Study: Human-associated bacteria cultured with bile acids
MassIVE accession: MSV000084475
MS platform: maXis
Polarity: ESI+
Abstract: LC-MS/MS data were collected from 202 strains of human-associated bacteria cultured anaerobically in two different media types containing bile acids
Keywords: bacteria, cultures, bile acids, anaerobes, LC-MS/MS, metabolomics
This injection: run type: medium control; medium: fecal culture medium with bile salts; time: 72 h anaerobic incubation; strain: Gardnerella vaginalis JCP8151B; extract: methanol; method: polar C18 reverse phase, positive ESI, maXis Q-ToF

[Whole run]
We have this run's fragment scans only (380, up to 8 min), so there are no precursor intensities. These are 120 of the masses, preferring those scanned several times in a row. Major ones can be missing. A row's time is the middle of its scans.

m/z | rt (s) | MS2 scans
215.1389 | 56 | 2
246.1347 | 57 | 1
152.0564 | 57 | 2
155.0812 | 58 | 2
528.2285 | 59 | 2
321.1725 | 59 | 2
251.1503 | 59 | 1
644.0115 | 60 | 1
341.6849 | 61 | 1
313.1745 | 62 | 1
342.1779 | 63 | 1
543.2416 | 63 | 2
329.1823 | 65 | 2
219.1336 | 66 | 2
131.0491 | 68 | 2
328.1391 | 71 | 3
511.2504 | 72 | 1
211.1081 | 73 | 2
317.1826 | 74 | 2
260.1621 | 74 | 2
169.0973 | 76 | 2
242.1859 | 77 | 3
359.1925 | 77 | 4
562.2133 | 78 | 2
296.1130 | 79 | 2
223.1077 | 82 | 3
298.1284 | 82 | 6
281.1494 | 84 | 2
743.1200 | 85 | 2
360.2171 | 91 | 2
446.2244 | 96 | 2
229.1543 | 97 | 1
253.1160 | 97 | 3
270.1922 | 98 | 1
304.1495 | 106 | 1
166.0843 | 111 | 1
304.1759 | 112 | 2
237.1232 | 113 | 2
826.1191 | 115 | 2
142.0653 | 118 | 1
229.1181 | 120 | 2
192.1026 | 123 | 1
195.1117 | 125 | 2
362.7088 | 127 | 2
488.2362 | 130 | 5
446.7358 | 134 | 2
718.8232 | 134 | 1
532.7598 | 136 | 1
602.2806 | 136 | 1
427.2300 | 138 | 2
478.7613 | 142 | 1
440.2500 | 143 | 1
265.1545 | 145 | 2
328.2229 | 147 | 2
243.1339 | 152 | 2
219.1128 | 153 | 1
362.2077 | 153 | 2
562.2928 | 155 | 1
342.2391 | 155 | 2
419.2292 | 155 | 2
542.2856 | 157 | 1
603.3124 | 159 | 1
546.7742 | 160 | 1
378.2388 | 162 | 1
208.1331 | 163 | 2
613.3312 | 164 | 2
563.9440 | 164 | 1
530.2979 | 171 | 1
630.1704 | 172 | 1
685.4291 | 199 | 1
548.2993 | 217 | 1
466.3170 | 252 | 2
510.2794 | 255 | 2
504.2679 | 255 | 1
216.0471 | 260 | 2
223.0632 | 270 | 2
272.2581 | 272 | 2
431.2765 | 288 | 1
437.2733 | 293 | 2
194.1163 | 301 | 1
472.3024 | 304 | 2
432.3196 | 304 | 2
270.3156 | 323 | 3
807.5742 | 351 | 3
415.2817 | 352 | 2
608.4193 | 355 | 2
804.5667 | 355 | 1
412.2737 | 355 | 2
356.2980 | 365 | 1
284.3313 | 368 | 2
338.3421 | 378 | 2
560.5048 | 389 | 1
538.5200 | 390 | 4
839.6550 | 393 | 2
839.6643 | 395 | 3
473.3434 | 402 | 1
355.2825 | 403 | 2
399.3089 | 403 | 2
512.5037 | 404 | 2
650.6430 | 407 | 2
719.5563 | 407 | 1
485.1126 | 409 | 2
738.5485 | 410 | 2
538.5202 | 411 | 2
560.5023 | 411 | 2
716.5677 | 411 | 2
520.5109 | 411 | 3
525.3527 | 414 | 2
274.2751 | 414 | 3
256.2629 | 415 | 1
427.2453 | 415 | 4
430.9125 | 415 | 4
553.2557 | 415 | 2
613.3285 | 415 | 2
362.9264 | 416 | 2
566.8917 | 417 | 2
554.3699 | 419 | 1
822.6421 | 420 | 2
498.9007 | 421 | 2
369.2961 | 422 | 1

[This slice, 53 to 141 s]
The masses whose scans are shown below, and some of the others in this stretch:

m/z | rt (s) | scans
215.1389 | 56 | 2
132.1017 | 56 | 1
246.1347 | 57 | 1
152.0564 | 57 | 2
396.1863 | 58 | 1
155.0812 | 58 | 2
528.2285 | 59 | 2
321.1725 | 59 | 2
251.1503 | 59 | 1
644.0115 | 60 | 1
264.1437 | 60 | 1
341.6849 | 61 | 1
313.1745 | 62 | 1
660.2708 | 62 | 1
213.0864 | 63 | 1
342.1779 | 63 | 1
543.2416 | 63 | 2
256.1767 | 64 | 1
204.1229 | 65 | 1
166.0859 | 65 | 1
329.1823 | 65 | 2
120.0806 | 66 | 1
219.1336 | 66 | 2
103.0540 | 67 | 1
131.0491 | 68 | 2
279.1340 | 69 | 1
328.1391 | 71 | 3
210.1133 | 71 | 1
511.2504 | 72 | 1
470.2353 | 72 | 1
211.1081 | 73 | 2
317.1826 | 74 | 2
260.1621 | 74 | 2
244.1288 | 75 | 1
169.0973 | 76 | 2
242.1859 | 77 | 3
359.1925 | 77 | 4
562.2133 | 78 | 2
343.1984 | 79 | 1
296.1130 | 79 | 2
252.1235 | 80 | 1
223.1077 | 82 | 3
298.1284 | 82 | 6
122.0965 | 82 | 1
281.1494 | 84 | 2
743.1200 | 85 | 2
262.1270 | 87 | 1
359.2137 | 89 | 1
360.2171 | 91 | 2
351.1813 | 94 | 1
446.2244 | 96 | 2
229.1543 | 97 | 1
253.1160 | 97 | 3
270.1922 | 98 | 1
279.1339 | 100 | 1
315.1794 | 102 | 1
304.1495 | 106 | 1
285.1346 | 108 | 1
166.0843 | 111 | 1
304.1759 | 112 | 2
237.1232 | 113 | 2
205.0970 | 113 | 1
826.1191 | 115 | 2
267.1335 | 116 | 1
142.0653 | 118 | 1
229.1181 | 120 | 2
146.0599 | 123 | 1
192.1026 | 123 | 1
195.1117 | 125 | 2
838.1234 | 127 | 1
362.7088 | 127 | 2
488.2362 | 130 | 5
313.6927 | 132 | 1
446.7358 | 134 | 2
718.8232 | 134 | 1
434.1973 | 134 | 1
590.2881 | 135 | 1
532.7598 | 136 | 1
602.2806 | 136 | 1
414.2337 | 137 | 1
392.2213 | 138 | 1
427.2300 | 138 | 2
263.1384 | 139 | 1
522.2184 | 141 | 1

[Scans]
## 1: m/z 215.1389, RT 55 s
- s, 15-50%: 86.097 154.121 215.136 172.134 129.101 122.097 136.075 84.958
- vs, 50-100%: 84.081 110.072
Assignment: Composition C10H19N2O3+; not identified further. Class: Carboxylic acids and derivatives.
Annotated peaks:
  215.136 = precursor
  136.075 = C8H10NO+
  129.101 = C6H13N2O+ loss of C4H6O2
  122.097 = C8H12N+ loss of C2H7NO3
  86.097 = C5H12N+
  84.081 = C5H10N+

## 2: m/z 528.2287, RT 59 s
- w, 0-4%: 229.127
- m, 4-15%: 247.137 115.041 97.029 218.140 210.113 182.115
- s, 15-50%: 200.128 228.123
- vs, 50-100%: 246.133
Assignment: Composition C21H38NO14+; not identified further.
Annotated peaks:
  246.133 = C11H20NO5+
  228.123 = C11H18NO4+
  210.113 = C11H16NO3+
  200.128 = C10H18NO3+
  97.029 = C5H5O2+

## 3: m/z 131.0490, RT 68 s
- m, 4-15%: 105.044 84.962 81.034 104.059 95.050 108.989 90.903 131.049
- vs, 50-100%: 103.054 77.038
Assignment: Composition C9H7O+; not identified further.
Annotated peaks:
  131.049 = precursor
  103.054 = C8H7+ loss of CO
  81.034 = C5H5O+ loss of C4H2
  77.038 = C6H5+ loss of C3H2O

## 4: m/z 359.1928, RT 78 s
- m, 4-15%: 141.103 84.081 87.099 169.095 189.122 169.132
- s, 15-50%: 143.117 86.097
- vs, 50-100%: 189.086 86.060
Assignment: C15H27N4O6+; most likely C15H26N4O6 as [M+H]+. No structure assigned. Class: Carboxylic acids and derivatives.
Annotated peaks:
  189.122 = C8H17N2O3+
  189.086 = C7H13N2O4+
  143.117 = C7H15N2O+
  86.097 = C5H12N+
  86.060 = C4H8NO+
  84.081 = C5H10N+
Structure candidates for C15H26N4O6 [M+H]+, most likely first:
  0.10 CC(C)CC(NC(=O)CN)C(=O)N1CC(O)CC1C(=O)NCC(=O)O (in silico)
  0.04 CCC(C)C(NC(=O)CN)C(=O)N1CC(O)CC1C(=O)NCC(=O)O (in silico)
  0.86 other

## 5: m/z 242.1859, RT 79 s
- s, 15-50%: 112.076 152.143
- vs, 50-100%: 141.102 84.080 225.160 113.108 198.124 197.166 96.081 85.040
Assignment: C12H24N3O2+; most likely C12H23N3O2 as [M+H]+. No structure assigned. Class: Carboxylic acids and derivatives.
Annotated peaks:
  225.160 = C12H21N2O2+ loss of NH3
  198.124 = C9H16N3O2+ loss of C3H8
  197.166 = C11H21N2O+ loss of CH3NO
  152.143 = C10H18N+ loss of C2H6N2O2
  141.102 = C7H13N2O+
  113.108 = C6H13N2+
  112.076 = C6H10NO+
  96.081 = C6H10N+
  85.040 = C3H5N2O+
  84.080 = C5H10N+
Structure candidates for C12H23N3O2 [M+H]+, most likely first:
  0.27 3-(4-aminobutyl)-6-(2-methylpropyl)piperazine-2,5-dione, CC(C)CC1NC(=O)C(CCCCN)NC1=O
  0.08 3-(4-aminobutyl)-6-[(2S)-butan-2-yl]piperazine-2,5-dione, CCC(C)C1NC(=O)C(CCCCN)NC1=O (in silico)
  0.65 other

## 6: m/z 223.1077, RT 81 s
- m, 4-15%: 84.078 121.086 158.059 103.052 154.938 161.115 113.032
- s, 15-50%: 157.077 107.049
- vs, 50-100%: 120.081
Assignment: C11H15N2O3+; most likely C11H14N2O3 as [M+H]+. No structure assigned. Class: Carboxylic acids and derivatives.
Annotated peaks:
  158.059 = C10H8NO+
  120.081 = C8H10N+
  107.049 = C7H7O+

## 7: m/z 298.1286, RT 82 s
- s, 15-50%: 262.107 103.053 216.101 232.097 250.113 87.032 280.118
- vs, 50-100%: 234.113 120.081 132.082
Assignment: C14H20NO6+; most likely C14H19NO6 as [M+H]+. No structure assigned. Class: Carboxylic acids and derivatives.
Annotated peaks:
  280.118 = C14H18NO5+ loss of H2O
  262.107 = C14H16NO4+ loss of 2 H2O
  234.113 = C13H16NO3+ loss of CH2O2 + H2O
  232.097 = C13H14NO3+
  216.101 = C13H14NO2+
  132.082 = C9H10N+
  120.081 = C8H10N+
Structure candidates for C14H19NO6 [M+H]+, most likely first:
  0.28 O=C(O)C(Cc1ccccc1)NCC1(O)OCC(O)C1O
  0.05 O=CC(NC(Cc1ccccc1)C(=O)O)C(O)C(O)CO (in silico)
  0.03 O=C(O)C(Cc1ccccc1)N=CC(O)C(O)C(O)CO (in silico)
  0.64 other

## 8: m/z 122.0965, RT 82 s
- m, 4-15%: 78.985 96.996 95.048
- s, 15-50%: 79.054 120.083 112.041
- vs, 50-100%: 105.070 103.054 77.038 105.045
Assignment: Precursor loses NH3 to 105.070, C2H7N to 77.038. Candidate ion formulas, none certain: C8H12N+ 0.63. If right, neutral C8H11N, [M+H]+. Assuming C8H12N+: assigned product ions: 105.070 C8H9+, 79.054 C6H7+, 77.038 C6H5+. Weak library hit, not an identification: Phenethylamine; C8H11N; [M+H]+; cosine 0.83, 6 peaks.

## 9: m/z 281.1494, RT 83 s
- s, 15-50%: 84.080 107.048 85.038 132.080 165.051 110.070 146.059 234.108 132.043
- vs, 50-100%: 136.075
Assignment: Composition C14H21N2O4+; not identified further. This scan alone may not settle the call.

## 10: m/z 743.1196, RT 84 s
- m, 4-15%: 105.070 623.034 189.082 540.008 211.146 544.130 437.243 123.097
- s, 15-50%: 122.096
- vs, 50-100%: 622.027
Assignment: Low-mass fragments fit 122.096 C8H12N+, 105.070 C8H9+. No formula scored well. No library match.

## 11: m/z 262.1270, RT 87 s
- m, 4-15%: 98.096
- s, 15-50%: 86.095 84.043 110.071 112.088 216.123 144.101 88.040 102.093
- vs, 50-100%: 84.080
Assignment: Composition C11H20NO6+; not identified further. This scan alone may not settle the call.
Annotated peaks:
  216.123 = C10H18NO4+ loss of CH2O2
  144.101 = C7H14NO2+
  98.096 = C6H12N+
  88.040 = C3H6NO2+
  86.095 = C5H12N+
  84.080 = C5H10N+
  84.043 = C4H6NO+

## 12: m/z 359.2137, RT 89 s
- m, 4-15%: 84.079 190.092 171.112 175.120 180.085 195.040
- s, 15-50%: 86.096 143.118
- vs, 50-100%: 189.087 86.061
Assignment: Low-mass fragments fit 86.096 C5H12N+, 86.061 C4H8NO+. Candidate ion formulas, none certain: C12H31N4O8+ 0.09. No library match.

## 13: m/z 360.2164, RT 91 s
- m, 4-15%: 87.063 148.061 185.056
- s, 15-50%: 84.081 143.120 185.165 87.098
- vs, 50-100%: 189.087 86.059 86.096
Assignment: Best ion formula, uncertain: C21H30NO4+. Much of the strong signal is not assigned to this ion.

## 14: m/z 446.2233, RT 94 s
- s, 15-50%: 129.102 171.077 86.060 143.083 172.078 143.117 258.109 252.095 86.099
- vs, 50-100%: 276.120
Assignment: C18H32N5O8+; most likely C18H31N5O8 as [M+H]+. No structure assigned. This scan alone may not settle the call.
Annotated peaks:
  276.120 = C10H18N3O6+
  258.109 = C10H16N3O5+
  252.095 = C6H14N5O6+
  171.077 = C7H11N2O3+
  129.102 = C6H13N2O+
  86.060 = C4H8NO+

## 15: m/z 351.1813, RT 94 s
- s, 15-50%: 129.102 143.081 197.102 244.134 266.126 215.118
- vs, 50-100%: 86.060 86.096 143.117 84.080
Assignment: Best ion formula, uncertain: C19H28ClN2O2+. This scan alone may not settle the call.
Annotated peaks:
  143.117 = C7H15N2O+
  143.081 = C6H11N2O2+
  129.102 = C6H13N2O+
  86.096 = C5H12N+
  86.060 = C4H8NO+
  84.080 = C5H10N+

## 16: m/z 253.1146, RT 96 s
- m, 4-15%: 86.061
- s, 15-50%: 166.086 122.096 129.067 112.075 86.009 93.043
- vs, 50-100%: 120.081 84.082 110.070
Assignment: Low-mass fragments fit 122.096 C8H12N+, 86.061 C4H8NO+. No formula scored well. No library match.

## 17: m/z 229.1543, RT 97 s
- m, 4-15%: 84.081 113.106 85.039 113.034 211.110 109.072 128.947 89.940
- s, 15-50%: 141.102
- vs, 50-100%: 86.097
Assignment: C11H21N2O3+; most likely C11H20N2O3 as [M+H]+. No structure assigned.
Annotated peaks:
  141.102 = C7H13N2O+ loss of C4H8O2
  113.106 = C6H13N2+
  113.034 = C4H5N2O2+
  86.097 = C5H12N+
  85.039 = C3H5N2O+
  84.081 = C5H10N+

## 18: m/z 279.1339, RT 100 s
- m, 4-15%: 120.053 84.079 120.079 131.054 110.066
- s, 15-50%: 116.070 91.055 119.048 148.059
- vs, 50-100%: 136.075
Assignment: C14H19N2O4+; most likely C14H18N2O4 as [M+H]+. No structure assigned. Class: Carboxylic acids and derivatives.
Annotated peaks:
  136.075 = C8H10NO+
  116.070 = C5H10NO2+
  91.055 = C7H7+
Structure candidates for C14H18N2O4 [M+H]+, most likely first:
  0.15 tyrosyl-proline, NC(Cc1ccc(O)cc1)C(=O)N1CCCC1C(=O)O
  0.85 other

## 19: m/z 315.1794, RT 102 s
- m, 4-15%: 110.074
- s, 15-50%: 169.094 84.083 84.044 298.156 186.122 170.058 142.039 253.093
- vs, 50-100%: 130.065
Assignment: Low-mass fragments fit 130.065 C9H8N+, 84.044 C4H6NO+. No formula scored well. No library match.

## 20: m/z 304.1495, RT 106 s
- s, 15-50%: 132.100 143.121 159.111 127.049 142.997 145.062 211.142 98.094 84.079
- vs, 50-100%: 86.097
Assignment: Composition C12H22N3O6+; not identified further. This scan alone may not settle the call.

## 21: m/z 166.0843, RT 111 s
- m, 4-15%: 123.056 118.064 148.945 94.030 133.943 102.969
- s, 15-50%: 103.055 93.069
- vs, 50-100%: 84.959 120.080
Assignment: Low-mass fragments fit 120.080 C8H10N+, 118.064 C8H8N+, 93.069 C7H9+. No formula scored well. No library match.

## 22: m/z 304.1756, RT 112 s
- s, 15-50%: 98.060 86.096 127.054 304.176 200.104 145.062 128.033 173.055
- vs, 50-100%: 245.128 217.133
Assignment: Best ion formula, uncertain: C15H22N5O2+. This scan alone may not settle the call.
Annotated peaks:
  304.176 = precursor
  245.128 = C14H17N2O2+ loss of CH5N3
  217.133 = C13H17N2O+ loss of C2H5N3O
  127.054 = C10H7+
  98.060 = C5H8NO+
  86.096 = C5H12N+
Structure candidates for C15H21N5O2 [M+H]+, most likely first:
  0.16 N=C(N)NCCCC1NC(=O)C(Cc2ccccc2)NC1=O
  0.84 other

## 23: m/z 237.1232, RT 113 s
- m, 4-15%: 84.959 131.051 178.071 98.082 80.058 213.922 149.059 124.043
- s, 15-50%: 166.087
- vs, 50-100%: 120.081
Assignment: C12H17N2O3+; most likely C12H16N2O3 as [M+H]+. No structure assigned. Class: Carboxylic acids and derivatives.
Annotated peaks:
  149.059 = C9H9O2+ loss of C3H8N2O
  120.081 = C8H10N+
Structure candidates for C12H16N2O3 [M+H]+, most likely first:
  0.22 beta-Ala-Phe, NCCC(=O)NC(Cc1ccccc1)C(=O)O
  0.18 Ala-phe, CC(N)C(=O)NC(Cc1ccccc1)C(=O)O
  0.60 other

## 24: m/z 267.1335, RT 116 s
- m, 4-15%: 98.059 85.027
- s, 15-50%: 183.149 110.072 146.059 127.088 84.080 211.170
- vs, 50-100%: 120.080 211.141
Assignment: C13H19N2O4+; most likely C13H18N2O4 as [M+H]+. No structure assigned. Class: Carboxylic acids and derivatives. This scan alone may not settle the call.
Annotated peaks:
  183.149 = C10H19N2O+ loss of C3O3
  146.059 = C9H8NO+
  120.080 = C8H10N+
  98.059 = C5H8NO+
  85.027 = C4H5O2+
  84.080 = C5H10N+

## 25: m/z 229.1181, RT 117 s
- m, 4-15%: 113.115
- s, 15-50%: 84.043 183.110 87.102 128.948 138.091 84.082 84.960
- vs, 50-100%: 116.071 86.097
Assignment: C10H17N2O4+; most likely C10H16N2O4 as [M+H]+. No structure assigned. Class: Carboxylic acids and derivatives.
Annotated peaks:
  138.091 = C8H12NO+ loss of C2H5NO3
  116.071 = C5H10NO2+
  86.097 = C5H12N+

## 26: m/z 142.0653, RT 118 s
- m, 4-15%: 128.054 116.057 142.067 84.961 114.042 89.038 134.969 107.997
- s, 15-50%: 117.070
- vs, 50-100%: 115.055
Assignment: Composition C10H8N+; not identified further. This scan alone may not settle the call.
Annotated peaks:
  115.055 = C9H7+ loss of HCN
  89.038 = C7H5+ loss of C3H3N

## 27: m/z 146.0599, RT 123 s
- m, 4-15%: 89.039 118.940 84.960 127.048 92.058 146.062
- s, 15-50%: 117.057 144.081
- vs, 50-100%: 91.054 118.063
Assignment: Composition C9H8NO+; not identified further. Class: Indoles and derivatives. This scan alone may not settle the call.
Annotated peaks:
  117.057 = C8H7N+•
  91.054 = C7H7+ loss of C2HNO
  89.039 = C7H5+ loss of C2H3NO

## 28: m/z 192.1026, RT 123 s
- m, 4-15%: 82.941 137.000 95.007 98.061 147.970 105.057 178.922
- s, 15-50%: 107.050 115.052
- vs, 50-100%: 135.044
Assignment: Best ion formula, uncertain: C11H14NO2+.
Annotated peaks:
  135.044 = C8H7O2+ loss of C3H7N
  105.057 = C7H7N+•
  98.061 = C5H8NO+ loss of C6H6O

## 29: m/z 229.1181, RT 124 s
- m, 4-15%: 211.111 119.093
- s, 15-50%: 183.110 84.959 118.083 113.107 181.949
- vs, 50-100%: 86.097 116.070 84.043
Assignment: C10H17N2O4+; most likely C10H16N2O4 as [M+H]+. No structure assigned. Class: Carboxylic acids and derivatives.
Annotated peaks:
  116.070 = C5H10NO2+
  113.107 = C6H13N2+
  86.097 = C5H12N+
  84.043 = C4H6NO+
Structure candidates for C10H16N2O4 [M+H]+, most likely first:
  0.45 Pyroglutamylvaline, CC(C)C(NC(=O)C1CCC(=O)N1)C(=O)O
  0.55 other

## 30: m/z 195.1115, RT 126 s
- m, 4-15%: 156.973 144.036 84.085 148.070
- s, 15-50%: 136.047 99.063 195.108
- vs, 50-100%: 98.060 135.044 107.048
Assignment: Composition C10H15N2O2+; not identified further. This scan alone may not settle the call.
Annotated peaks:
  135.044 = C8H7O2+ loss of C2H8N2
  107.048 = C7H7O+ loss of C3H8N2O
  98.060 = C5H8NO+ loss of C5H7NO

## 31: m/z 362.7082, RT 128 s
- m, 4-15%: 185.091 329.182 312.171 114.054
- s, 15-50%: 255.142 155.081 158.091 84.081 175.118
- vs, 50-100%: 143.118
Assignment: Low-mass fragments fit 143.118 C7H15N2O+, 84.081 C5H10N+. No formula scored well. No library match.

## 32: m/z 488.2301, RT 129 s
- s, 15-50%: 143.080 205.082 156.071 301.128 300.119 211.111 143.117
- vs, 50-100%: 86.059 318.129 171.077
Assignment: Best ion formula, uncertain: C24H34N5O4S+. This scan alone may not settle the call.
Annotated peaks:
  301.128 = C15H17N4O3+
  143.117 = C7H15N2O+
  143.080 = C6H11N2O2+
  86.059 = C4H8NO+
Structure candidates for C24H33N5O4S [M+H]+, most likely first:
  0.31 Cc1ncsc1-c1ccc(CNC(=O)C2CC(O)CN2C(=O)C(NC(=O)CN)C(C)(C)C)cc1
  0.69 other

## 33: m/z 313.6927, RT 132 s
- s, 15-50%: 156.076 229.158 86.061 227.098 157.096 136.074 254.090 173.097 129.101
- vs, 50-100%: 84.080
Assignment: Low-mass fragments fit 84.080 C5H10N+. No formula scored well. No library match.

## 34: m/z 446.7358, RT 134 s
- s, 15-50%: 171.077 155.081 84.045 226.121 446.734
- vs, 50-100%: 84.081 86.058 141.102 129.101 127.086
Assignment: Low-mass fragments fit 84.081 C5H10N+, 84.045 C4H6NO+. No formula scored well. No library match.

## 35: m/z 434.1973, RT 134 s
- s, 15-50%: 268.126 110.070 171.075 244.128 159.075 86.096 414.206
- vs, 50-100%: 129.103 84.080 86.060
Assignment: Low-mass fragments fit 110.070 C5H8N3+, 86.096 C5H12N+, 86.060 C4H8NO+, 84.080 C5H10N+. No formula scored well. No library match.

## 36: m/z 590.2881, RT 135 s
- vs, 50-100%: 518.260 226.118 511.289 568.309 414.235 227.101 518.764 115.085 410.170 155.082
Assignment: No formula scored well. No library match.

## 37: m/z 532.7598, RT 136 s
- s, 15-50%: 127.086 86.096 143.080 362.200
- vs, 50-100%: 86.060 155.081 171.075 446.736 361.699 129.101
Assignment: Low-mass fragments fit 143.080 C6H11N2O2+, 86.096 C5H12N+, 86.060 C4H8NO+. No formula scored well. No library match.

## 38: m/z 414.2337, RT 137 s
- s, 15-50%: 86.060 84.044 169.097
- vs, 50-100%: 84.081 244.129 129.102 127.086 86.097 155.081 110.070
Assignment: C18H32N5O6+; most likely C18H31N5O6 as [M+H]+. No structure assigned. Class: Polypeptides. This scan alone may not settle the call.
Annotated peaks:
  244.129 = C10H18N3O4+
  169.097 = C8H13N2O2+
  155.081 = C7H11N2O2+
  129.102 = C6H13N2O+
  127.086 = C6H11N2O+
  110.070 = C5H8N3+
  86.097 = C5H12N+
  86.060 = C4H8NO+
  84.081 = C5H10N+
  84.044 = C4H6NO+

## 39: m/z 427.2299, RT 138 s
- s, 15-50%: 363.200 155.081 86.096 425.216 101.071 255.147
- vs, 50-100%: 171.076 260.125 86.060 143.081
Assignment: Low-mass fragments fit 171.076 C7H11N2O3+, 143.081 C6H11N2O2+, 101.071 C4H9N2O+, 86.096 C5H12N+, 86.060 C4H8NO+. Candidate ion formulas, none certain: C18H31N6O6+ 0.08. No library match.

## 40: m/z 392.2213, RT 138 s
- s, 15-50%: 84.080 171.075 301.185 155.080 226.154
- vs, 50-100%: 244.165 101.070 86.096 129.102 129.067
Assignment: Low-mass fragments fit 129.102 C6H13N2O+, 101.070 C4H9N2O+, 86.096 C5H12N+, 84.080 C5H10N+. No formula scored well. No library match.

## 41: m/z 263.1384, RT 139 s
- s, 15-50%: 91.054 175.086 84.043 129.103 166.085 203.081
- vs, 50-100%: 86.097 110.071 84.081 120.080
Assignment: Best ion formula, uncertain: C14H19N2O3+.
Annotated peaks:
  203.081 = C11H11N2O2+ loss of C3H8O
  175.086 = C10H11N2O+ loss of C4H8O2
  166.085 = C9H12NO2+ loss of C5H7NO
  129.103 = C6H13N2O+
  120.080 = C8H10N+
  91.054 = C7H7+
  86.097 = C5H12N+
  84.081 = C5H10N+
  84.043 = C4H6NO+

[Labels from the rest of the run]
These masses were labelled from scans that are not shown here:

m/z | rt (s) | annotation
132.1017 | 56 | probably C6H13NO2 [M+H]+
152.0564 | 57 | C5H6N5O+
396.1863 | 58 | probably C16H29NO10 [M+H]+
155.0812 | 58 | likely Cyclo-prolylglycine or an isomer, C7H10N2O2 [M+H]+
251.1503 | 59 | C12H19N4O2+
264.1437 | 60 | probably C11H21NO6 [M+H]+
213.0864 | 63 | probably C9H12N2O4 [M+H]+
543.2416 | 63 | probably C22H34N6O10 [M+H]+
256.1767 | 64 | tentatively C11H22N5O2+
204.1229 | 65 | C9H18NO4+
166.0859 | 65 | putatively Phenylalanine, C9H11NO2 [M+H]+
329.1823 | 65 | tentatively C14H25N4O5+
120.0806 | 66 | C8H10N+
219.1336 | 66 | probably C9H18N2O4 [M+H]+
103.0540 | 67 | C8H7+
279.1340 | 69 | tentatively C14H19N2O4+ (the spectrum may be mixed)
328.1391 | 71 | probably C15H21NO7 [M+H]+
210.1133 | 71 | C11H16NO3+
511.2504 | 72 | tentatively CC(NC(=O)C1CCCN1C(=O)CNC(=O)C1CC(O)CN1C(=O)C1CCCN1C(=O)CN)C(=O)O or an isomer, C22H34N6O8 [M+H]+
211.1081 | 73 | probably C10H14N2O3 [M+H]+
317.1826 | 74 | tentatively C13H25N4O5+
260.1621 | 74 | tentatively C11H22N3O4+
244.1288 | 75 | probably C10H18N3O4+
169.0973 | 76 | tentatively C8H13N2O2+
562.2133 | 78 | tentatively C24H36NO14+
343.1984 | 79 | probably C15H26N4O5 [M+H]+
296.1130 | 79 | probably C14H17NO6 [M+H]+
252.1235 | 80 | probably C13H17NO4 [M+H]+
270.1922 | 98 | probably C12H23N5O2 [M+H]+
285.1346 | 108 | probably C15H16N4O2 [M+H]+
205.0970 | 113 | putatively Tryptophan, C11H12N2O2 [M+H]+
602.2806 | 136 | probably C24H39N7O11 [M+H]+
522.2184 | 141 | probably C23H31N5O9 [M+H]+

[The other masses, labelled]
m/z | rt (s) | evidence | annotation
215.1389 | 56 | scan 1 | C10H19N2O3+
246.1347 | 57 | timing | probably [M+H-H2O]+ of the molecule that gives 264.1437 (C11H21NO6)
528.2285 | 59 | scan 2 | C21H38NO14+
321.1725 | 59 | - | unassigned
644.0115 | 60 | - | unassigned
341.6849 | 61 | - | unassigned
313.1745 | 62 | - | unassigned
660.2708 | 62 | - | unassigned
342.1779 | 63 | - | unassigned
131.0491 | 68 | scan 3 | C9H7O+
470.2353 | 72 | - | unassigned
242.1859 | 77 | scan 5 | probably C12H23N3O2 [M+H]+
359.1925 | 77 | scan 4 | probably C15H26N4O6 [M+H]+
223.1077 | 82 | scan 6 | probably C11H14N2O3 [M+H]+
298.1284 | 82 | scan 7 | probably C14H19NO6 [M+H]+
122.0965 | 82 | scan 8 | unassigned
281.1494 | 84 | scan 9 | probably C14H21N2O4+
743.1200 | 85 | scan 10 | unassigned
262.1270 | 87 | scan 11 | probably C11H20NO6+
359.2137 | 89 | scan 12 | unassigned
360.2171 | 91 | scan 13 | tentatively C21H30NO4+ (the spectrum may be mixed)
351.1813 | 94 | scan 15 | tentatively C19H28ClN2O2+
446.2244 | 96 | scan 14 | probably C18H31N5O8 [M+H]+
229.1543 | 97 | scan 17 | probably C11H20N2O3 [M+H]+
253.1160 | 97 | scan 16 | unassigned
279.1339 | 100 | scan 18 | probably C14H18N2O4 [M+H]+
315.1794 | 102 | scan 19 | unassigned
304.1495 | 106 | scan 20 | probably C12H22N3O6+
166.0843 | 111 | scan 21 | unassigned
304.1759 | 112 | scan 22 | tentatively C15H22N5O2+
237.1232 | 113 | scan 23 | probably C12H16N2O3 [M+H]+
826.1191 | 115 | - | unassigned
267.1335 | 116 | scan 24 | probably C13H18N2O4 [M+H]+
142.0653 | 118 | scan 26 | probably C10H8N+
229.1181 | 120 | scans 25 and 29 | probably C10H16N2O4 [M+H]+
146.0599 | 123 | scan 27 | probably C9H8NO+
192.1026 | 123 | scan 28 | tentatively C11H14NO2+
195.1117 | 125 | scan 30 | probably C10H15N2O2+
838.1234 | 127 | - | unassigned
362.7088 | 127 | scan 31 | unassigned
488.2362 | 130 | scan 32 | tentatively C24H34N5O4S+
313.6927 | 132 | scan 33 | unassigned
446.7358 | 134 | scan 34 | unassigned
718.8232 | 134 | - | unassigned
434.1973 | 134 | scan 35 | unassigned
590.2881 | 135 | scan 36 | unassigned
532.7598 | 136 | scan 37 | unassigned
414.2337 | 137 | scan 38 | probably C18H31N5O6 [M+H]+
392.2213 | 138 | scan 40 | unassigned
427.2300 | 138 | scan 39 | unassigned
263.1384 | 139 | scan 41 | tentatively C14H19N2O3+

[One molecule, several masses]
- At 60 s, 2 masses probably come from one molecule, C11H21NO6: 264.1437 [M+H]+ and 246.1347 [M+H-H2O]+.